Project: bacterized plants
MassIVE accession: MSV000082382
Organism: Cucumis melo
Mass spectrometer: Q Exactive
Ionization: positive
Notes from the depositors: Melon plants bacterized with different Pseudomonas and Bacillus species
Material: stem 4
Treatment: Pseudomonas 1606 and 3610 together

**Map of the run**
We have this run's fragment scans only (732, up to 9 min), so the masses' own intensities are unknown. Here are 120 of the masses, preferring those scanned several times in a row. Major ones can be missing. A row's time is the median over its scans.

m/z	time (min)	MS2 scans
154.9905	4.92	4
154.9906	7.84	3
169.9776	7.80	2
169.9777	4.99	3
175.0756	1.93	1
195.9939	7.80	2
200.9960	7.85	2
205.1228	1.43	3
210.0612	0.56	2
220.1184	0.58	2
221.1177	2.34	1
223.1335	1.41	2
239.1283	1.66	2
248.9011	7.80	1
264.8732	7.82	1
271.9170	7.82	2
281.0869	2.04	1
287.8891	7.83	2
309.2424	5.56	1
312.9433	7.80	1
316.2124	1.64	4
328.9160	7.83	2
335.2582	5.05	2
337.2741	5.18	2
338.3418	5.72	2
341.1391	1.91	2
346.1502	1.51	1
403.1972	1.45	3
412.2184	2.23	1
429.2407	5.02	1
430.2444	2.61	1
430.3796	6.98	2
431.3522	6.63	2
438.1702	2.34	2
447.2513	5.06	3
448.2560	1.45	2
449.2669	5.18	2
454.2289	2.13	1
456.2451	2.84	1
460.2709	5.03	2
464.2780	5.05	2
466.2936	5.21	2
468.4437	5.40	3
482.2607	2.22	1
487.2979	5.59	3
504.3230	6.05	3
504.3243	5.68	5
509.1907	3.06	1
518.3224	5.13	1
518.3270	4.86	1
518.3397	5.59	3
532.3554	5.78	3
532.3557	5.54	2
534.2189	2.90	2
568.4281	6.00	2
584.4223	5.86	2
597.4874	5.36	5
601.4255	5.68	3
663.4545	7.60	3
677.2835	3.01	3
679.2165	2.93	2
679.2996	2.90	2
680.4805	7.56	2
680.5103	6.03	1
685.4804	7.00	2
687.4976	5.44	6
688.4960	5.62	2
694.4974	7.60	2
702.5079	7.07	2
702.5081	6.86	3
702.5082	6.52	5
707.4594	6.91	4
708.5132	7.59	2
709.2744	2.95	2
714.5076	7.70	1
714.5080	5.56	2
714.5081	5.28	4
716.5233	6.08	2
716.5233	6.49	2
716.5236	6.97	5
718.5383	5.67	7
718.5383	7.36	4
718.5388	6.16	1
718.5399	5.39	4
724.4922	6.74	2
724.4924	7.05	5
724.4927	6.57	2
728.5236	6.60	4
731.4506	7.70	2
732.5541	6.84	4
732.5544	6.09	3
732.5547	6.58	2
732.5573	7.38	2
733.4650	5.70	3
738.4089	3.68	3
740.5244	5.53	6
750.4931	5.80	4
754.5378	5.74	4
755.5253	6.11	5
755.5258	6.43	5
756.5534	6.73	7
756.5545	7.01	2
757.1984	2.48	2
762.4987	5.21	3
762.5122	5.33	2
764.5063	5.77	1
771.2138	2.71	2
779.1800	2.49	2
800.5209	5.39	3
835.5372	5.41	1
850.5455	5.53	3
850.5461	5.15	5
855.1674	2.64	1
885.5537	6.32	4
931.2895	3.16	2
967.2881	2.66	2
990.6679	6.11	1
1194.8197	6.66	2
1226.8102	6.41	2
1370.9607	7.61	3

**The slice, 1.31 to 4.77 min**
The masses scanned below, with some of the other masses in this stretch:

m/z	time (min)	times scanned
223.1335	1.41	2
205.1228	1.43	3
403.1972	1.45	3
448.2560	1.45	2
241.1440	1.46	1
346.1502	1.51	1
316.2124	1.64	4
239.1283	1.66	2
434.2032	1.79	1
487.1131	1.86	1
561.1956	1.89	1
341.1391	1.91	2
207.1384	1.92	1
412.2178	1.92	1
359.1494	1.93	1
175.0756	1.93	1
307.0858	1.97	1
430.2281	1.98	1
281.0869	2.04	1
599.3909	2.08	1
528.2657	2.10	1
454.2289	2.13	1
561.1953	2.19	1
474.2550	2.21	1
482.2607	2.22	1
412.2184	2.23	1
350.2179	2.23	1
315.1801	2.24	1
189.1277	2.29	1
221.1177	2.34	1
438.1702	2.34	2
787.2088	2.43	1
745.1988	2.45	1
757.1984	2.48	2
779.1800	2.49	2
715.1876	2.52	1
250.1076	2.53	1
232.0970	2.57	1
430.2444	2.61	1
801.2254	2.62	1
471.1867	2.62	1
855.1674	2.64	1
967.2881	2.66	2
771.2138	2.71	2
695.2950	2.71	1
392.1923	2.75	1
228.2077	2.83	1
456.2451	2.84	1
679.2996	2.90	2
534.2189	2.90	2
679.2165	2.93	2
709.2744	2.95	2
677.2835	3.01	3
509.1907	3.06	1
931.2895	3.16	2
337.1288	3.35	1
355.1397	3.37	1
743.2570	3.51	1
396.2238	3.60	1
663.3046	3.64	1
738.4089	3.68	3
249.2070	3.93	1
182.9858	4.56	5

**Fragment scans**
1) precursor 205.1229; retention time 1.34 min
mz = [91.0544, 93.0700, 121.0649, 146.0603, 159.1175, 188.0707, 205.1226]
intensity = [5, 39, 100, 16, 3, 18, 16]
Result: Ion formula C13H17O2+; adduct and structure open. A better scan would help confirm this. Estimated probability 0.98.

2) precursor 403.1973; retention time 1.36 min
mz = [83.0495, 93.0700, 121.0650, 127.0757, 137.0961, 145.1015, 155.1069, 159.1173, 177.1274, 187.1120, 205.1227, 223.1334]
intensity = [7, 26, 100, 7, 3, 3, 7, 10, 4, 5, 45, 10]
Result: Mass differences fit C6H12O6 to 223.1334. Likely formula C19H30O9 ([M+H]+, ion C19H31O9+). Estimated probability 0.84.

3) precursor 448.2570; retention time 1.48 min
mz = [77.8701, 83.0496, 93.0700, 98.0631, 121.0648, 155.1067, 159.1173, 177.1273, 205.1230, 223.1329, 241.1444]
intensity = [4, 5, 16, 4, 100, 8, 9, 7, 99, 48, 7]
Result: Ion formula probably C21H38NO9+. Estimated probability 0.60.

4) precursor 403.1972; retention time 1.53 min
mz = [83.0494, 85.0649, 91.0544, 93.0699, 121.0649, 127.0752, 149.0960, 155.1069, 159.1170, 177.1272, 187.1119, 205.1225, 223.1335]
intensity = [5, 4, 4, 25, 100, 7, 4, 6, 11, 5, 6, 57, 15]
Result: Mass differences fit C6H12O6 to 223.1335. Likely formula C19H30O9 ([M+H]+, ion C19H31O9+). Estimated probability 0.84.

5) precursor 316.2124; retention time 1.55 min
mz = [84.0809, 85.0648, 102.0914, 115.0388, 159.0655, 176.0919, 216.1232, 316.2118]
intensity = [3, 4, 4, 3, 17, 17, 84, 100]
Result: [M+H]+ of C16H29NO5; best candidate, uncertain: COC(=O)CCC(=O)OCCN1C(C)(C)CC(O)CC1(C)C. Estimated probability 0.66.
Structure candidates for C16H29NO5 [M+H]+, most likely first: COC(=O)CCC(=O)OCCN1C(C)(C)CC(O)CC1(C)C 66%; C=C(CC(=O)OC)OOCCN1C(C)(C)CC(O)CC1(C)C 6%; COC(=O)CCC(=O)OCCN1C(C)(C)CCC(O)C1(C)C 3%; something else 25%

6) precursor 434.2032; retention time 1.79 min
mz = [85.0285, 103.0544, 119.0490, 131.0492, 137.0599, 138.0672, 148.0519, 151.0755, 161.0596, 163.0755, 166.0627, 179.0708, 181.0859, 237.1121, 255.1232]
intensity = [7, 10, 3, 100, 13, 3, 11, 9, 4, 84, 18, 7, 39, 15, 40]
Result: [M+NH4]+ of C19H28O10; a weak lead is COc1cc(C=CCO)ccc1OC(CO)COC1OC(CO)C(O)C(O)C1O or something close to it. Estimated probability 0.52.
Structure candidates for C19H28O10 [M+NH4]+, most likely first: COc1cc(C=CCO)ccc1OC(CO)COC1OC(CO)C(O)C(O)C1O 28%; COc1cc(C=CCOC(CO)COC2OC(CO)C(O)C(O)C2O)ccc1O 13%; something else 59%

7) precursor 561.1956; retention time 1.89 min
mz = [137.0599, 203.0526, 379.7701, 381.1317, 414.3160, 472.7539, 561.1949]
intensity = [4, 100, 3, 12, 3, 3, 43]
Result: Mass differences fit C6H12O6 to 381.1317. Likely Tanegoside (Not validated), COc1cc(C2OCC(C(OC3OC(CO)C(O)C(O)C3O)c3ccc(O)c(OC)c3)C2CO)ccc1O or a close isomer (C26H34O12, [M+Na]+). Estimated probability 0.86. Likely class: Lignan glycosides.
Structure candidates for C26H34O12 [M+Na]+, most likely first: Tanegoside (Not validated), COc1cc(C2OCC(C(OC3OC(CO)C(O)C(O)C3O)c3ccc(O)c(OC)c3)C2CO)ccc1O 18%; something else 82%

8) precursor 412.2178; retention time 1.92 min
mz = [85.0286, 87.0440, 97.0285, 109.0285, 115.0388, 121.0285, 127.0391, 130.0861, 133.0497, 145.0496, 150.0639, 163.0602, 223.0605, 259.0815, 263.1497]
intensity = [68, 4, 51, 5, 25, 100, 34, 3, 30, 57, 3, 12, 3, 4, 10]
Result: [M+NH4]+ of C17H30O10; a weak lead is 3-Hexenylvicianoside, CCC=CCCOC1OC(COC2OCC(O)C(O)C2O)C(O)C(O)C1O or something close to it. Estimated probability 0.61.

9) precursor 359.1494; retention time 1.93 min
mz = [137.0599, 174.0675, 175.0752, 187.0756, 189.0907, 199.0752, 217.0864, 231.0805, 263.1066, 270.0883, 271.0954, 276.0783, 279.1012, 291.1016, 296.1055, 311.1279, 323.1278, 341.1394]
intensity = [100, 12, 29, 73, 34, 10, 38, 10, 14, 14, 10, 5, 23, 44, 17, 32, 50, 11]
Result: Formula C20H22O6, ion [M+H]+. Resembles pinoresinol (COc1cc(C2OCC3C(c4ccc(O)c(OC)c4)OCC23)ccc1O) but not peak for peak; possibly an isomer. Belongs to Lignans, neolignans and related compounds / Furanoid lignans.

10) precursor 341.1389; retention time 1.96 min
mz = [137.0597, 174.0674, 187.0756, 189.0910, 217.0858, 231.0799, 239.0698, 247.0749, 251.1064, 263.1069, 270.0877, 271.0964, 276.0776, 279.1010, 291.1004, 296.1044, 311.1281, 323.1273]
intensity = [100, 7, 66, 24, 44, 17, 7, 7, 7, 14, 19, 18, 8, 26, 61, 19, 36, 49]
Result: Elutes with scan 9, and the two masses fit one molecule, C20H22O6, as [M+H]+ there and [M+H-H2O]+ here. Mass differences fit H2O to 323.1273, CH2O to 311.1281. Likely pinoresinol, COc1cc(C2OCC3C(c4ccc(O)c(OC)c4)OCC23)ccc1O (C20H22O6, [M+H-H2O]+). Estimated probability 0.72.
Structure candidates for C20H22O6 [M+H-H2O]+, most likely first: pinoresinol, COc1cc(C2OCC3C(c4ccc(O)c(OC)c4)OCC23)ccc1O 72%; COc1cc(C2c3cc(O)c(OC)cc3CC3C(O)OCC23)ccc1O 8%; COc1cc(C2c3cc(O)c(OC)cc3C(O)C3COCC23)ccc1O 7%; something else 13%

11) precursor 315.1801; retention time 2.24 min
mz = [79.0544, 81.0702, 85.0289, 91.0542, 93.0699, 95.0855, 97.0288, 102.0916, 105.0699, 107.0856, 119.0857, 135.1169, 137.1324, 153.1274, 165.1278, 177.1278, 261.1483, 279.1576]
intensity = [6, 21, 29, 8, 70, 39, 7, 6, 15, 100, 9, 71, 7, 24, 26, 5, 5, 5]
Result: Ion formula C16H27O6+; adduct and structure open. Estimated probability 0.99.

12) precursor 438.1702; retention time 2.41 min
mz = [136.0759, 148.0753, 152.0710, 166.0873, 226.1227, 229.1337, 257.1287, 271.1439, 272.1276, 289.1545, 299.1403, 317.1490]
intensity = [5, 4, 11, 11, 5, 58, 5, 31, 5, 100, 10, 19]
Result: Fragments with one fitting formula: 152.0710 C8H10NO2+. Candidate ion formulas, none certain: C20H28N3O6S+, score 0.50. The first would be C20H27N3O6S as [M+H]+.

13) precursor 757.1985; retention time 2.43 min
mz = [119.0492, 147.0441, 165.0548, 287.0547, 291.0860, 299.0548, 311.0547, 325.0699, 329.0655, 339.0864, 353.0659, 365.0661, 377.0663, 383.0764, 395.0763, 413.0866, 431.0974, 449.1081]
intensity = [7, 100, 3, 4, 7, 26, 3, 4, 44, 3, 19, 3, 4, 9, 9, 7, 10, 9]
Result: Isoorientin 2''-[p-coumaroyl-(->6)-glucoside], O=C(C=Cc1ccc(O)cc1)OCC1OC(OC2C(c3c(O)cc4oc(-c5ccc(O)c(O)c5)cc(=O)c4c3O)OC(CO)C(O)C2O)C(O)C(O)C1O or a close isomer (C36H36O18, [M+H]+). Estimated probability 0.99. Likely class: Flavonoids.
Structure candidates for C36H36O18 [M+H]+, most likely first: Isoorientin 2''-[p-coumaroyl-(->6)-glucoside], O=C(C=Cc1ccc(O)cc1)OCC1OC(OC2C(c3c(O)cc4oc(-c5ccc(O)c(O)c5)cc(=O)c4c3O)OC(CO)C(O)C2O)C(O)C(O)C1O 10%; O=C(C=Cc1ccc(O)cc1)OCC1OC(Oc2cc3oc(-c4ccc(O)c(O)c4)cc(=O)c3c(O)c2C2OC(CO)C(O)C(O)C2O)C(O)C(O)C1O (in silico) 7%; something else 83%

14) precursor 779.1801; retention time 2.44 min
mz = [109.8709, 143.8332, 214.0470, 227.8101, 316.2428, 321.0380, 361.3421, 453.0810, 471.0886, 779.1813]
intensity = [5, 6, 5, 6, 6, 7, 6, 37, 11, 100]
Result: Comes out with scan 13, and the two masses fit one molecule, C36H36O18, as [M+H]+ there and [M+Na]+ here. [M+Na]+ of C36H36O18; a weak lead is Isoorientin 2''-[p-coumaroyl-(->6)-glucoside], O=C(C=Cc1ccc(O)cc1)OCC1OC(OC2C(c3c(O)cc4oc(-c5ccc(O)c(O)c5)cc(=O)c4c3O)OC(CO)C(O)C2O)C(O)C(O)C1O or something close to it. Estimated probability 0.59.
Structure candidates for C36H36O18 [M+Na]+, most likely first: Isoorientin 2''-[p-coumaroyl-(->6)-glucoside], O=C(C=Cc1ccc(O)cc1)OCC1OC(OC2C(c3c(O)cc4oc(-c5ccc(O)c(O)c5)cc(=O)c4c3O)OC(CO)C(O)C2O)C(O)C(O)C1O 11%; orientin 2''-O-xyloside-6''-ferulate, COc1cc(C=CC(=O)OCC2OC(c3c(O)cc(O)c4c(=O)cc(-c5ccc(O)c(O)c5)oc34)C(OC3OCC(O)C(O)C3O)C(O)C2O)ccc1O 5%; something else 84%

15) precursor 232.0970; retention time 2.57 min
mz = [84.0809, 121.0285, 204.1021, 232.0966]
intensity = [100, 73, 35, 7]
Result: Ion formula C13H14NO3+; adduct and structure open. Estimated probability 0.99.
Structure candidates for C13H15NO4 [M+H-H2O]+, most likely first: 1-[(2-hydroxybenzoyl)amino]cyclopentane-1-carboxylic acid, O=C(NC1(C(=O)O)CCCC1)c1ccccc1O 26%; something else 74%

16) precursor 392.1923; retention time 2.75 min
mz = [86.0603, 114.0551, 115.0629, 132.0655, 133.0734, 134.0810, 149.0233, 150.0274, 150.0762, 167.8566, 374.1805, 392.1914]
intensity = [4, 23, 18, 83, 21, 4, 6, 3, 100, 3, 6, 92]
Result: Precursor ion composition C17H30NO9+; no structure assigned.

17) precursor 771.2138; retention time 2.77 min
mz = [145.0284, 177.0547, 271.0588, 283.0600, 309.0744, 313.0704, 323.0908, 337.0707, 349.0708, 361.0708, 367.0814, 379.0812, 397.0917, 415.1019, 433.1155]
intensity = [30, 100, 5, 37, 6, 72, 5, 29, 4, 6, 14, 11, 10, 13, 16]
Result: Ion formula probably C37H39O18+. A better scan would help confirm this. Estimated probability 0.68.

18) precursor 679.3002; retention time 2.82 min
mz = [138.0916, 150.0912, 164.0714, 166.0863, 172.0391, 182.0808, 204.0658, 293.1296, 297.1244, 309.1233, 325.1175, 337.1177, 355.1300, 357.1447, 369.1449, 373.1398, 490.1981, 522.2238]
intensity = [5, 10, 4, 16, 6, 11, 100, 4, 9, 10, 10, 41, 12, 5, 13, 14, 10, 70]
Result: Likely formula C35H42N4O10 ([M+H]+, ion C35H43N4O10+). Estimated probability 0.90. Likely class: Tetrapyrroles and derivatives.
Structure candidates for C35H42N4O10 [M+H]+, most likely first: Hv-NCC-1, COC(=O)C1C(=O)c2c([nH]c(Cc3[nH]c(C=O)c(C)c3CCO)c2C)C1c1[nH]c(CC2NC(=O)C(C(O)CO)=C2C)c(C)c1CCC(=O)O 48%; something else 52%

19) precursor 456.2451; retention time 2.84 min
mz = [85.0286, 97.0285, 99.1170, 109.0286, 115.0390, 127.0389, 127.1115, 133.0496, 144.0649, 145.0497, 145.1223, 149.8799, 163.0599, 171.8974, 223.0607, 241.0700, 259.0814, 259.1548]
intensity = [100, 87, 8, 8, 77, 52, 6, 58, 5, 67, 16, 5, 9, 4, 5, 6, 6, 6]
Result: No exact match. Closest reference: 3-Hexenylvicianoside, CCC=CCCOC1OC(COC2OCC(O)C(O)C2O)C(O)C(O)C1O ([M+NH4]+ 412.2177), shifted by +44.0262 (+C2H4O). That gives C19H34O11 ([M+NH4]+). Treat the relationship as a lead only.

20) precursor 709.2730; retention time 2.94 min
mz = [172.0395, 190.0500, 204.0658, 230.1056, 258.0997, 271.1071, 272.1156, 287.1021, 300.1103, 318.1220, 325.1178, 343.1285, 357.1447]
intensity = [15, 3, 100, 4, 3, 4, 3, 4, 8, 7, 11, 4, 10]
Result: Ion formula probably C35H41N4O12+. Estimated probability 0.58.
Structure candidates for C35H40N4O12 [M+H]+, most likely first: COC(=O)C1C(=O)c2c([nH]c(Cc3[nH]c(C=O)c(C)c3CCO)c2C)C1c1[nH]c(CC2NC(=O)C(C(O)CO)=C2C(=O)O)c(C)c1CCC(=O)O (in silico) 12%; something else 88%

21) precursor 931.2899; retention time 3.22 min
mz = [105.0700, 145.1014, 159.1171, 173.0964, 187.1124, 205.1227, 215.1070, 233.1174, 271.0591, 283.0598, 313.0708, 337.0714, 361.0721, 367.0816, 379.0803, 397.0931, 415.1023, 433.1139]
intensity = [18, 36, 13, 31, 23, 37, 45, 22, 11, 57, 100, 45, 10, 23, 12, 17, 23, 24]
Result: Fragments with one fitting formula: 159.1171 C12H15+, 145.1014 C11H13+, 105.0700 C8H9+.

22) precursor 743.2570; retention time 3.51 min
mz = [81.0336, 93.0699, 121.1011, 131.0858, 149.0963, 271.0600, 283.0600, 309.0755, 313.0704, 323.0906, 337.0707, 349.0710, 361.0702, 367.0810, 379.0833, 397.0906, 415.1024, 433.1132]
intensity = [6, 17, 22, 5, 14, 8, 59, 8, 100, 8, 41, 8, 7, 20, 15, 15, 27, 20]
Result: Likely formula C37H42O16 ([M+H]+, ion C37H43O16+). Estimated probability 0.94.

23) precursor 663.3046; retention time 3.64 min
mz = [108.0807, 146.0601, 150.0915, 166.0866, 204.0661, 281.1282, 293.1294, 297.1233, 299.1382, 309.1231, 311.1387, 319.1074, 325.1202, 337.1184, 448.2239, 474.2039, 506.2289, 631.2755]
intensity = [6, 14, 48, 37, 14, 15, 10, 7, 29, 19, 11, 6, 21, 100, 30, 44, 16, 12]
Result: Likely formula C35H42N4O9 ([M+H]+, ion C35H43N4O9+). Estimated probability 0.96. Likely class: Tetrapyrroles and derivatives.
Structure candidates for C35H42N4O9 [M+H]+, most likely first: CCc1c(Cc2[nH]c3c(c2C)C(=O)C(C(=O)OC)C3c2[nH]c(CC3NC(=O)C(C(O)CO)=C3C)c(C)c2CCC(=O)O)[nH]c(C=O)c1C (in silico) 6%; COC(=O)C1C(=O)c2c([nH]c(Cc3[nH]c(C=O)c(C)c3CCO)c2C)C1c1[nH]c(CC2NC(=O)C(CCO)=C2C)c(C)c1CCC(=O)O (in silico) 5%; CC(=O)CCc1c(C2c3[nH]c(Cc4[nH]c(C=O)c(C)c4CCO)c(C)c3C(=O)C2C(=O)O)[nH]c(CC2NC(=O)C(C(O)CO)=C2C)c1C 3%; something else 86%

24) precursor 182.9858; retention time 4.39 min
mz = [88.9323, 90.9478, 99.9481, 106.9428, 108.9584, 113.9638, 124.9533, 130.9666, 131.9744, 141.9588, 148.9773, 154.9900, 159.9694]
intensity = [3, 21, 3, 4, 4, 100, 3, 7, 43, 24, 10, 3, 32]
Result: Reads as inorganic or metal-containing ion. Estimated probability 0.80.

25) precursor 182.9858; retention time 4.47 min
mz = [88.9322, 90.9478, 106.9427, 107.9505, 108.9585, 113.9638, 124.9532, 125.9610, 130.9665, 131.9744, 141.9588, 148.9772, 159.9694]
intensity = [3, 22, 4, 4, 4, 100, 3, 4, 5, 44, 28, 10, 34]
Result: Reads as inorganic or metal-containing ion. Estimated probability 0.80.

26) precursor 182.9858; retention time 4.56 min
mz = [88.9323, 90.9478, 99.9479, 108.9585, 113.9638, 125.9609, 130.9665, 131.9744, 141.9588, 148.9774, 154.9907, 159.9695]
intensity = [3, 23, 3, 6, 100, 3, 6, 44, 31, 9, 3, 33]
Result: Reads as iron adduct ion (FeC5H7N2O2+). Estimated probability 0.91.

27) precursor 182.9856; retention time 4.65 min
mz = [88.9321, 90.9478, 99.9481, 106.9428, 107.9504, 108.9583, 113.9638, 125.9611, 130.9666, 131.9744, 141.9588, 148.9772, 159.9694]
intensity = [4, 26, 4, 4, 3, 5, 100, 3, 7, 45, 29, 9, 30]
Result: Reads as iron adduct ion (FeC5H7N2O2+). Estimated probability 0.91.

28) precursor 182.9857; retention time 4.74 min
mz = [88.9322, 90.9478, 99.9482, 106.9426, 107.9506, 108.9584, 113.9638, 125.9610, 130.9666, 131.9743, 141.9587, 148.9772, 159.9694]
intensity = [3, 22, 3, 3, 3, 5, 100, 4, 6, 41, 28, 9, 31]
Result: Reads as iron adduct ion (FeC5H7N2O2+). Estimated probability 0.91.

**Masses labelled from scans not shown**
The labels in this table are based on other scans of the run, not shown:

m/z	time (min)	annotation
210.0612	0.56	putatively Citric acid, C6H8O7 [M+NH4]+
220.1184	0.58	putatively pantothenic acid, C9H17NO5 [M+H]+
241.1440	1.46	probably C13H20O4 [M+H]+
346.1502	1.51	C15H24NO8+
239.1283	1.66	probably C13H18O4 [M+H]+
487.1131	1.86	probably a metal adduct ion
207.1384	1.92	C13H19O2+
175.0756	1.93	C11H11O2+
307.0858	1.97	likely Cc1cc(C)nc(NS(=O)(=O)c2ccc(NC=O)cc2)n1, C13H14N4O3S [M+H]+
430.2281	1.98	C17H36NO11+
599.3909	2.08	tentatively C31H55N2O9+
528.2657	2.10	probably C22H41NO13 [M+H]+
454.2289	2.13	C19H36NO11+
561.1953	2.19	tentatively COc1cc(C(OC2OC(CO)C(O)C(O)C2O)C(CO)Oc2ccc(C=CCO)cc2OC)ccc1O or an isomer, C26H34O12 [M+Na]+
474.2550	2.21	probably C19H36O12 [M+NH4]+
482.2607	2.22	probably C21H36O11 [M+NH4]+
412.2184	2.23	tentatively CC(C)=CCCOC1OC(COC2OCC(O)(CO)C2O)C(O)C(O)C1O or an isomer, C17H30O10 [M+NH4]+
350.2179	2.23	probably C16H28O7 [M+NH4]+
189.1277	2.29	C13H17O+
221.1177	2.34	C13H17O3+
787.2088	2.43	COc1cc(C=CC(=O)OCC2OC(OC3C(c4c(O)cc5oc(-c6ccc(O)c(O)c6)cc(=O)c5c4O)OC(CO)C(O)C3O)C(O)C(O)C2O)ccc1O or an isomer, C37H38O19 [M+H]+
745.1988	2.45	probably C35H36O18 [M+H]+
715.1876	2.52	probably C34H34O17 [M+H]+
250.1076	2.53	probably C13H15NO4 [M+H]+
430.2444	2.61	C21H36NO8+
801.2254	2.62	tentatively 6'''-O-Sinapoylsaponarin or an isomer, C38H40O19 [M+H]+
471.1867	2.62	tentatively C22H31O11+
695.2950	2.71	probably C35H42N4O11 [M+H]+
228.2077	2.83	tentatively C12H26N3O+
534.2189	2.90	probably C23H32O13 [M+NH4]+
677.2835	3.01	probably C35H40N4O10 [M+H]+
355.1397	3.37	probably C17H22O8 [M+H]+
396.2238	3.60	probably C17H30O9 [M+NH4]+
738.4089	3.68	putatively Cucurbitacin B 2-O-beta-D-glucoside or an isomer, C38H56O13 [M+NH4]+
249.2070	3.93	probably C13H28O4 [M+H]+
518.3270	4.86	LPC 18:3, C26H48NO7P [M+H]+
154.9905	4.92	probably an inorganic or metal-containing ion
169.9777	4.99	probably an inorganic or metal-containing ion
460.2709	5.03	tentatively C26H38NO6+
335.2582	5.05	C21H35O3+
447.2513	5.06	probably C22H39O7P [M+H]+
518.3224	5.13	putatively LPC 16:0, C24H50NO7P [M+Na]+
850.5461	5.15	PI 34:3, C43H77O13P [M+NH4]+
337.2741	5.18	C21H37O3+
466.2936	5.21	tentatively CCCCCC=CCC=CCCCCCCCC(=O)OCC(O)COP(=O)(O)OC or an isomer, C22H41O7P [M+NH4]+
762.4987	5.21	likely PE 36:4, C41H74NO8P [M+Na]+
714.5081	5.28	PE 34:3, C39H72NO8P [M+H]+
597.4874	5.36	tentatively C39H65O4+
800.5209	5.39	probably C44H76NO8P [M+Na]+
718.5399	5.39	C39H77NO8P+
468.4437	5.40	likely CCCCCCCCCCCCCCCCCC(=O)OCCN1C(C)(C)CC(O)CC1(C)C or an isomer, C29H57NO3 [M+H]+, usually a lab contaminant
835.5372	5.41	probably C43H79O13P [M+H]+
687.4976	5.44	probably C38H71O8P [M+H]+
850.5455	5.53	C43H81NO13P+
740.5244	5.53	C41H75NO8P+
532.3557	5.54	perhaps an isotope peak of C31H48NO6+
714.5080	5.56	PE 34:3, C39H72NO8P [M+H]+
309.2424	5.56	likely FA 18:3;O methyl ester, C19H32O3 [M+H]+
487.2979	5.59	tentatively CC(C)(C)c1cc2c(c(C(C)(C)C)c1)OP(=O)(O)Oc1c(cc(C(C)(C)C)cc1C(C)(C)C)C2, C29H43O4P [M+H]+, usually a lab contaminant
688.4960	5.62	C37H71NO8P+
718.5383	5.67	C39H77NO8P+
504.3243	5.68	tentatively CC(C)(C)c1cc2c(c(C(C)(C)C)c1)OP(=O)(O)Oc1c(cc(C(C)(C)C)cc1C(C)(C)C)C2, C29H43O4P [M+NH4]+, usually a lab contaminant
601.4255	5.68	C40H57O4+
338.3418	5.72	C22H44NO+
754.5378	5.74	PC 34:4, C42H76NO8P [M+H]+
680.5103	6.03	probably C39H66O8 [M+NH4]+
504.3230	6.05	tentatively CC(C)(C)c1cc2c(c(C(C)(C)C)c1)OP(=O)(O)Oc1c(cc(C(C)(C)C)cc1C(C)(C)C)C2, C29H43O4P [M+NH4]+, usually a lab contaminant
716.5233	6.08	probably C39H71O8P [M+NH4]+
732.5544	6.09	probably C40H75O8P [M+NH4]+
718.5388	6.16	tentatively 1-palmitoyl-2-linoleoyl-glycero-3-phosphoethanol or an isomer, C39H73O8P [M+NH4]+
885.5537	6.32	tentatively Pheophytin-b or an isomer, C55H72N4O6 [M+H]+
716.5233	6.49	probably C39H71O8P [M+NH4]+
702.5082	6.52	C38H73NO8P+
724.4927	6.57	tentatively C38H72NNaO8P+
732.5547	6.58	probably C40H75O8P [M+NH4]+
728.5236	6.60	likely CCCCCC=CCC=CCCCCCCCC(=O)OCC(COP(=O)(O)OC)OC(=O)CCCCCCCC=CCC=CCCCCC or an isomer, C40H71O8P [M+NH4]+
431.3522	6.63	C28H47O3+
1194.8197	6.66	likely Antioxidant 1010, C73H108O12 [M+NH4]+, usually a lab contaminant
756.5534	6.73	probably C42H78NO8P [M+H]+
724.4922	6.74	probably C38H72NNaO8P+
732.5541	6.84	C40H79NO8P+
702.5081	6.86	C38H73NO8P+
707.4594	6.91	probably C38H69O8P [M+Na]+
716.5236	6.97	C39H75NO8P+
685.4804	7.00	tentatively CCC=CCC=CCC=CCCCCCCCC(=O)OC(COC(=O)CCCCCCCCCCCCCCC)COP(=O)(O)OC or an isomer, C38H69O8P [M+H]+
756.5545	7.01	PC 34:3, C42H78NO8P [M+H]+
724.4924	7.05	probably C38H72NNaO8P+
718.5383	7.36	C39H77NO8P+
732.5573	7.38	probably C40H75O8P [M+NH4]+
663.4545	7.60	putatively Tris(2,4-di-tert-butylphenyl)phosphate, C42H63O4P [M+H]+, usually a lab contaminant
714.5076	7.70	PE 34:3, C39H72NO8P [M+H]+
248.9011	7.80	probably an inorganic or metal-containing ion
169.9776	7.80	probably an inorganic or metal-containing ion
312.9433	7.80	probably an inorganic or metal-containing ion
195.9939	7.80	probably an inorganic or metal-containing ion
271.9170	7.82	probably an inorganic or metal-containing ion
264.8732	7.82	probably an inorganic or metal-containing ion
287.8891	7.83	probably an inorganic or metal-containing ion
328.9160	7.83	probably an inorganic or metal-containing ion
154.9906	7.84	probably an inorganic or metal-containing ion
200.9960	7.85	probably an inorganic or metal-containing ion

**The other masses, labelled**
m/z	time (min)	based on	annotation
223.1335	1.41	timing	probably [M+H-H2O]+ of the molecule that gives 241.1440 (C13H20O4)
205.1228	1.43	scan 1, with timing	probably [M+H-2H2O]+ of the molecule that gives 241.1440 (C13H20O4)
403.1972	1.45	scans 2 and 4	probably C19H30O9 [M+H]+
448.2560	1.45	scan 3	tentatively C21H38NO9+
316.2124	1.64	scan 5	tentatively COC(=O)CCC(=O)OCCN1C(C)(C)CC(O)CC1(C)C, C16H29NO5 [M+H]+, usually a lab contaminant
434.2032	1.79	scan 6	tentatively COc1cc(C=CCO)ccc1OC(CO)COC1OC(CO)C(O)C(O)C1O or an isomer, C19H28O10 [M+NH4]+
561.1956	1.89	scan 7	likely Tanegoside (Not validated) or an isomer, C26H34O12 [M+Na]+
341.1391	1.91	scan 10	likely pinoresinol, C20H22O6 [M+H-H2O]+
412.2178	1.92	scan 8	tentatively 3-Hexenylvicianoside or an isomer, C17H30O10 [M+NH4]+
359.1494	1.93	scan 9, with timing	probably [M+H]+ of the molecule that gives 341.1391 (likely pinoresinol)
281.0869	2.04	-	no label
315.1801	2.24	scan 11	C16H27O6+
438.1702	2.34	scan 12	no label
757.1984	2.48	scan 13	Isoorientin 2''-[p-coumaroyl-(->6)-glucoside] or an isomer, C36H36O18 [M+H]+
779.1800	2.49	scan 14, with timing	probably [M+Na]+ of the molecule that gives 757.1984 (C36H36O18)
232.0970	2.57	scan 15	C13H14NO3+
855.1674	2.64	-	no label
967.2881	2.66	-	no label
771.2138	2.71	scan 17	tentatively C37H39O18+
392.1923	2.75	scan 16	C17H30NO9+
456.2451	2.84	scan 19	probably C19H34O11 [M+NH4]+
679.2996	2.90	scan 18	probably C35H42N4O10 [M+H]+
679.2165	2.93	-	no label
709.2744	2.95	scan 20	tentatively C35H41N4O12+
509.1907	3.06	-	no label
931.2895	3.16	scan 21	no label
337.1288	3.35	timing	probably [M+H-H2O]+ of the molecule that gives 355.1397 (C17H22O8)
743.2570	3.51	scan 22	probably C37H42O16 [M+H]+
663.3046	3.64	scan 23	probably C35H42N4O9 [M+H]+
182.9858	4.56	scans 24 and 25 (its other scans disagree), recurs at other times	probably an inorganic or metal-containing ion (perhaps background, or a peak's tail)
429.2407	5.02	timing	probably [M+H-H2O]+ of the molecule that gives 447.2513 (C22H39O7P)
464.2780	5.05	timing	probably [M+NH4]+ of the molecule that gives 447.2513 (C22H39O7P)
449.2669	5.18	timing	probably [M+H]+ of the molecule that gives 466.2936 (tentatively CCCCCC=CCC=CCCCCCCCC(=O)OCC(O)COP(=O)(O)OC or an isomer)
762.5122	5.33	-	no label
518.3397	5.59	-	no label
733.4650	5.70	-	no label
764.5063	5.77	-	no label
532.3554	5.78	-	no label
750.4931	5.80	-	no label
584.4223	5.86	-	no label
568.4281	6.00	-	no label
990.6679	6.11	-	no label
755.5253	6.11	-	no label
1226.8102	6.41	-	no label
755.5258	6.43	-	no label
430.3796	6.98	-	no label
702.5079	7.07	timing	probably [M+NH4]+ of the molecule that gives 685.4804 (C38H69O8P)
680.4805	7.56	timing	probably [M+NH4]+ of the molecule that gives 663.4545 (putatively Tris(2,4-di-tert-butylphenyl)phosphate), usually a lab contaminant
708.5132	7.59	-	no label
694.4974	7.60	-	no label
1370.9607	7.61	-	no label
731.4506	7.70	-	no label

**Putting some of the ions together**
- At 1.46 min, 3 masses probably come from one molecule, C13H20O4: 241.1440 [M+H]+, 223.1335 [M+H-H2O]+ and 205.1228 [M+H-2H2O]+.
- At 1.91 min, 2 masses probably come from one molecule, likely pinoresinol (C20H22O6): 341.1391 [M+H-H2O]+ and 359.1494 [M+H]+.
- At 2.48 min, 2 masses probably come from one molecule, Isoorientin 2''-[p-coumaroyl-(->6)-glucoside] or an isomer (C36H36O18): 757.1984 [M+H]+ and 779.1800 [M+Na]+.
- At 3.37 min, 2 masses probably come from one molecule, C17H22O8: 355.1397 [M+H]+ and 337.1288 [M+H-H2O]+.
- At 5.06 min, 3 masses probably come from one molecule, C22H39O7P: 447.2513 [M+H]+, 464.2780 [M+NH4]+ and 429.2407 [M+H-H2O]+.
- At 5.21 min, 2 masses probably come from one molecule, tentatively CCCCCC=CCC=CCCCCCCCC(=O)OCC(O)COP(=O)(O)OC or an isomer (C22H41O7P): 466.2936 [M+NH4]+ and 449.2669 [M+H]+.
- At 7.00 min, 2 masses probably come from one molecule, tentatively CCC=CCC=CCC=CCCCCCCCC(=O)OC(COC(=O)CCCCCCCCCCCCCCC)COP(=O)(O)OC or an isomer (C38H69O8P): 685.4804 [M+H]+ and 702.5079 [M+NH4]+.
- At 7.60 min, 2 masses probably come from one molecule, putatively Tris(2,4-di-tert-butylphenyl)phosphate (C42H63O4P), usually a lab contaminant: 663.4545 [M+H]+ and 680.4805 [M+NH4]+.